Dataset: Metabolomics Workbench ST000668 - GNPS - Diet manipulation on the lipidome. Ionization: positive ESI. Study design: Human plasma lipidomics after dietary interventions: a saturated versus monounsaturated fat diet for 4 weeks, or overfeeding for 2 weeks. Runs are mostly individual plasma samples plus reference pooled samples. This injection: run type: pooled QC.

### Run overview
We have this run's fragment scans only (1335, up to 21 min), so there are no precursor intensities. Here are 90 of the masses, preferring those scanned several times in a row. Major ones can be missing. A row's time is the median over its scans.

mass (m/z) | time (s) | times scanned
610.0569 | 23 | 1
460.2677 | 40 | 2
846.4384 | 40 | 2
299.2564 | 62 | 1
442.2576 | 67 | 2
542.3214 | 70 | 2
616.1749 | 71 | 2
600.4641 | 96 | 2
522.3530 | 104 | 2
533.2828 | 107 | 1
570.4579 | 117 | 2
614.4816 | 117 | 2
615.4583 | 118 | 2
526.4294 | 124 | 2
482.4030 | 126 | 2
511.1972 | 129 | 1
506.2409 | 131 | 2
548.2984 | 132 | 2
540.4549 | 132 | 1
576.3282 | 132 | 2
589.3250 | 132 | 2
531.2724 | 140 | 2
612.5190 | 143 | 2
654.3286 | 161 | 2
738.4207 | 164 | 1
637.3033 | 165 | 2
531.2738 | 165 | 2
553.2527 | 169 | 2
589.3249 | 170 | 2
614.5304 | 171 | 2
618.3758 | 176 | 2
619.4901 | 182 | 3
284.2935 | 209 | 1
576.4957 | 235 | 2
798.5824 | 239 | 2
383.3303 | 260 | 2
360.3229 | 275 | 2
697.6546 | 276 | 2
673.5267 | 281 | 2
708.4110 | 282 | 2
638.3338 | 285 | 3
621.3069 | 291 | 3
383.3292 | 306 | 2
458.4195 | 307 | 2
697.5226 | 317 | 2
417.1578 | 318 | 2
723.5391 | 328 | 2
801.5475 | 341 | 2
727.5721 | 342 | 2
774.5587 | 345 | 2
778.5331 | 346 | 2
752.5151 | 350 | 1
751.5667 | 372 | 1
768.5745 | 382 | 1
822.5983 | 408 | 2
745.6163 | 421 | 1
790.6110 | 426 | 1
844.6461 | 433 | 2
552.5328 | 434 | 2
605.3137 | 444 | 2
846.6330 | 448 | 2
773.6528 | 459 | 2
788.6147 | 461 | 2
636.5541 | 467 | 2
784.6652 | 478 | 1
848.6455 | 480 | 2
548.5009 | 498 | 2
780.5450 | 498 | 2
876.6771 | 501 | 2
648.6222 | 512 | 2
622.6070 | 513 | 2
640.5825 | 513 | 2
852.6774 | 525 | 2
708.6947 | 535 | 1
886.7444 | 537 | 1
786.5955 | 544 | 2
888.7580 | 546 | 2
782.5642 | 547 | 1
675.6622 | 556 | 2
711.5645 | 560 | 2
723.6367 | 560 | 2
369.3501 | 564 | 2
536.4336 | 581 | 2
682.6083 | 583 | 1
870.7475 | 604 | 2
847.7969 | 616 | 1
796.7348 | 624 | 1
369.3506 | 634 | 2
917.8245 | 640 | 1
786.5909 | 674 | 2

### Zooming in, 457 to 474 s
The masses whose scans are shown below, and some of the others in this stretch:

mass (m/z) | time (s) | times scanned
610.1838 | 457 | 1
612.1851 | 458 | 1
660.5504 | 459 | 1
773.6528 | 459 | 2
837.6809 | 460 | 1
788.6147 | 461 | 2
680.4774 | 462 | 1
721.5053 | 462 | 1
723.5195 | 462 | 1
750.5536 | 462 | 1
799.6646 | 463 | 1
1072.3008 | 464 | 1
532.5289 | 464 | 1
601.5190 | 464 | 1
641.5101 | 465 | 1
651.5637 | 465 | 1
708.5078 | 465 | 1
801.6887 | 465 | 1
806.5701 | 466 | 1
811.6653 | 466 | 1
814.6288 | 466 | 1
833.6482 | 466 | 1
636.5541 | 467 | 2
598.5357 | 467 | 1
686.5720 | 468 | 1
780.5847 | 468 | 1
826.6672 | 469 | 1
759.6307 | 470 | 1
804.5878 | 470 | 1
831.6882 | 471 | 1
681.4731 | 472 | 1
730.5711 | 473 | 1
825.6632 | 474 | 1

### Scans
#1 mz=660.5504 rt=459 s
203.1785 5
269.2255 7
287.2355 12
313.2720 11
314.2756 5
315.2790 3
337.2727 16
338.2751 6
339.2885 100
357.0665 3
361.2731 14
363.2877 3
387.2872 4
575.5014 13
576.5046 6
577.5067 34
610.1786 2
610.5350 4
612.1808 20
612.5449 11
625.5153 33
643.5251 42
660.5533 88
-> Composition C41H74NO5+; not identified further. Class: Glycerolipids.
Peak formulas, by exact mass:
203.1785: C15H23+
269.2255: C20H29+
287.2355: C20H31O+
313.2720: C19H37O3+
337.2727: C21H37O3+
339.2885: C21H39O3+
361.2731: C23H37O3+
575.5014: C37H67O4+
577.5067: C36H67NO4+•
625.5153: C41H69O4+
643.5251: C41H71O5+
660.5533: C41H74NO5+ (precursor)

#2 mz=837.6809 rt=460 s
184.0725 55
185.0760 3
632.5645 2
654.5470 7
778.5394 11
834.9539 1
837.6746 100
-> Probably SM 44:4;O2, C49H93N2O6P, as [M+H]+.
Peak formulas, by exact mass:
184.0725: C5H15NO4P+
837.6746: C49H94N2O6P+ (precursor)

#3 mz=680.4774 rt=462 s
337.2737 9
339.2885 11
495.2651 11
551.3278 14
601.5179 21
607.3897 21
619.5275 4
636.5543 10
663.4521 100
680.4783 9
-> Tentative composition C42H67NO4P+. Class: Organic phosphoric acids and derivatives.
Peak formulas, by exact mass:
495.2651: C30H40O4P+
551.3278: C34H48O4P+
601.5179: C42H67NO+•
607.3897: C38H56O4P+
663.4521: C42H64O4P+
680.4783: C42H67NO4P+ (precursor)

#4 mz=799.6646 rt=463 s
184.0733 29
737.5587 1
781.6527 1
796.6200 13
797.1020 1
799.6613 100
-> Level 3: SM 41:2;O2 | C46H91N2O6P | [M+H]+.
Peak formulas, by exact mass:
184.0733: C5H15NO4P+
799.6613: C46H92N2O6P+ (precursor)

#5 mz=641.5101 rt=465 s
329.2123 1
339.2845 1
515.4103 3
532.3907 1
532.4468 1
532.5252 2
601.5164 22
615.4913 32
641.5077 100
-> C39H70NaO5+; most likely C39H70O5 as [M+Na]+. No structure assigned. Class: Glycerolipids. This scan alone may not settle the call.
Peak formulas, by exact mass:
329.2123: C21H29O3+
515.4103: C33H55O4+
615.4913: C37H68NaO5+
641.5077: C39H70NaO5+ (precursor)

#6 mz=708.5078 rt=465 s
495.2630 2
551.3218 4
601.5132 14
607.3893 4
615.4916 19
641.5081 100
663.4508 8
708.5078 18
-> Ranked ion formulas (unconfirmed): C37H76NO7P2+, score 0.10.

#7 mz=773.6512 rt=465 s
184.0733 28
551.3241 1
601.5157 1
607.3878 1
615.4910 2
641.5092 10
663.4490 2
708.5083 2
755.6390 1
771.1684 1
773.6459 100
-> [M+H]+ of SM 39:1;O2, C44H89N2O6P (rule-based lipid annotation). Sum composition; the individual chains are not resolved.
Peak formulas, by exact mass:
184.0733: C5H15NO4P+
773.6459: C44H90N2O6P+ (precursor)

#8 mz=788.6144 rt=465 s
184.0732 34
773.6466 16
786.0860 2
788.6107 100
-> PC 36:1, C44H86NO8P, [M+H]+; phosphatidylcholine by its class-specific fragments. Only the total of carbons and double bonds is known.
Peak formulas, by exact mass:
184.0732: C5H15NO4P+
788.6107: C44H87NO8P+ (precursor)

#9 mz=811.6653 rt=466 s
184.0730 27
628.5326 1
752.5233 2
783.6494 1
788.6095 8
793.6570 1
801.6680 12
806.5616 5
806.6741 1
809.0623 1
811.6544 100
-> Fragments are those of a sphingomyelin. Mass fits SM 42:3;O2, C47H91N2O6P, as [M+H]+.
Peak formulas, by exact mass:
184.0730: C5H15NO4P+

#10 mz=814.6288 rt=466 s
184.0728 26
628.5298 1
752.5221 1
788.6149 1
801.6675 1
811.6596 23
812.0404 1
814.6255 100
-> [M+H]+ of PC 38:2, C46H88NO8P (rule-based lipid annotation). Only the total of carbons and double bonds is known.
Peak formulas, by exact mass:
184.0728: C5H15NO4P+
814.6255: C46H89NO8P+ (precursor)

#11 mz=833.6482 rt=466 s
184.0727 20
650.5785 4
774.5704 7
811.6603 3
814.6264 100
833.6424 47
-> Appears at about the same time as scan 9, and the two masses fit one molecule, C47H91N2O6P, as [M+H]+ there and [M+Na]+ here. Probably SM 42:3;O2, C47H91N2O6P, as [M+Na]+. This ion alone may not settle the call.

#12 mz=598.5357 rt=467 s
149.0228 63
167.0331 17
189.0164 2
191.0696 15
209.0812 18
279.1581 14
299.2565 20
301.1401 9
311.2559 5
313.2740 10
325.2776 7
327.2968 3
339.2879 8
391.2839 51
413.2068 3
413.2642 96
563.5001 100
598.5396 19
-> C36H72NO5+; most likely C36H68O5 as [M+NH4]+. No structure assigned.

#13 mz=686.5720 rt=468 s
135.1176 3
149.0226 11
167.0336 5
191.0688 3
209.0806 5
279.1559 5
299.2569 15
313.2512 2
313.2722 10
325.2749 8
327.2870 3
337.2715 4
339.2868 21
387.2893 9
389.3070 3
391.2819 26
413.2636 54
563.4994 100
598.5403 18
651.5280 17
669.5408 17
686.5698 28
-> Lipid: DG 40:6 (C43H72O5, [M+NH4]+). Only the total of carbons and double bonds is known.
Peak formulas, by exact mass:
149.0226: C8H5O3+
167.0336: C8H7O4+
209.0806: C11H13O4+
299.2569: C18H35O3+
313.2722: C19H37O3+
325.2749: C20H37O3+
339.2868: C21H39O3+
387.2893: C25H39O3+
391.2819: C24H39O4+
563.4994: C36H67O4+
598.5403: C36H72NO5+
669.5408: C43H73O5+
686.5698: C43H76NO5+ (precursor)

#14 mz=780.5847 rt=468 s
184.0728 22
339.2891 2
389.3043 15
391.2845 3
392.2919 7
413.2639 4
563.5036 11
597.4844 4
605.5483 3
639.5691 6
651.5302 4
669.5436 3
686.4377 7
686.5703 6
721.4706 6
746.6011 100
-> Tentative composition C45H83NO7P+.

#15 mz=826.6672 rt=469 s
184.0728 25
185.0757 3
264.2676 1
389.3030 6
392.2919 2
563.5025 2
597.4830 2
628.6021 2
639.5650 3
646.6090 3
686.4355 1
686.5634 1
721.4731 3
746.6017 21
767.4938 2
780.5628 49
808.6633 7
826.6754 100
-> ether phosphatidylcholine; PC O-40:3; C48H92NO7P; [M+H]+.
Peak formulas, by exact mass:
184.0728: C5H15NO4P+
389.3030: C25H41O3+
563.5025: C36H67O4+
597.4830: C32H70O7P+
628.6021: C42H78NO2+
646.6090: C42H80NO3+
746.6017: C42H85NO7P+
826.6754: C48H93NO7P+ (precursor)

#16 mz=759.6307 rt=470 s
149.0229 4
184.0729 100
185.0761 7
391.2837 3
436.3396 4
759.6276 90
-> Level 3: SM 38:1;O2 | C43H87N2O6P | [M+H]+. Sum composition; the individual chains are not resolved.
Peak formulas, by exact mass:
184.0729: C5H15NO4P+
759.6276: C43H88N2O6P+ (precursor)

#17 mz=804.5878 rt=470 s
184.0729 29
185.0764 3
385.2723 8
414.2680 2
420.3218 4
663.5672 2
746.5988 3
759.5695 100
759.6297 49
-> Tentative composition C47H83NO7P+.
Peak formulas, by exact mass:
184.0729: C5H15NO4P+
759.5695: C46H80O6P+

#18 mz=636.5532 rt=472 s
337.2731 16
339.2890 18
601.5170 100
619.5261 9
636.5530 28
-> Appears at about the same time as scan 5, and together they fit one molecule, C39H70O5, as [M+Na]+ there and [M+NH4]+ here. The ion is then C39H74NO5+.
Peak formulas, by exact mass:
337.2731: C21H37O3+
339.2890: C21H39O3+
601.5170: C39H69O4+
619.5261: C39H71O5+
636.5530: C39H74NO5+ (precursor)

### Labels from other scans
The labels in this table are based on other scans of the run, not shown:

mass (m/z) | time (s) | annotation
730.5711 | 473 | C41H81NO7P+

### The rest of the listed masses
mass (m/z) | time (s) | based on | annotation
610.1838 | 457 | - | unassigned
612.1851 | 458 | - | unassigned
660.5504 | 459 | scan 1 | C41H74NO5+
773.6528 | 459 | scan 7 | SM 39:1;O2, C44H89N2O6P [M+H]+
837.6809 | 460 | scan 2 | likely SM 44:4;O2, C49H93N2O6P [M+H]+
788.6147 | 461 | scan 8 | PC 36:1, C44H86NO8P [M+H]+
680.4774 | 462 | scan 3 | tentatively C42H67NO4P+
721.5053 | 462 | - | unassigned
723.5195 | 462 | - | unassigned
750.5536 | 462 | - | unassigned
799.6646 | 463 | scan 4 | SM 41:2;O2, C46H91N2O6P [M+H]+
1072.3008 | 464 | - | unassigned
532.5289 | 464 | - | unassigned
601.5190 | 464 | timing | probably [M+H-H2O]+ of the molecule that gives 641.5101 (C39H70O5)
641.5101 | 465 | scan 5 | probably C39H70O5 [M+Na]+
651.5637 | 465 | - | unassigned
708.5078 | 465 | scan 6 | unassigned
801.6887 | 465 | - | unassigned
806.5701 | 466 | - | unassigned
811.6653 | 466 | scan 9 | SM 42:3;O2, C47H91N2O6P [M+H]+
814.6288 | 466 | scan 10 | PC 38:2, C46H88NO8P [M+H]+
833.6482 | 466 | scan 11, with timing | probably [M+Na]+ of the molecule that gives 811.6653 (SM 42:3;O2)
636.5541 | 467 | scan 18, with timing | probably [M+NH4]+ of the molecule that gives 641.5101 (C39H70O5)
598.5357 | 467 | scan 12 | probably C36H68O5 [M+NH4]+
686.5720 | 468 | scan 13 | DG 40:6, C43H72O5 [M+NH4]+
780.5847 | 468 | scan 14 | tentatively C45H83NO7P+
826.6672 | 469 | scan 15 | PC O-40:3, C48H92NO7P [M+H]+
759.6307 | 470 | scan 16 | SM 38:1;O2, C43H87N2O6P [M+H]+
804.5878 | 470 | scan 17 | tentatively C47H83NO7P+
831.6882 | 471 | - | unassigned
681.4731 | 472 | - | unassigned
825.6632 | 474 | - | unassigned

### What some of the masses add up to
- At 465 s, 3 masses probably come from one molecule, C39H70O5: 641.5101 [M+Na]+, 636.5541 [M+NH4]+ and 601.5190 [M+H-H2O]+.
- At 466 s, 2 masses probably come from one molecule, SM 42:3;O2 (C47H91N2O6P): 811.6653 [M+H]+ and 833.6482 [M+Na]+.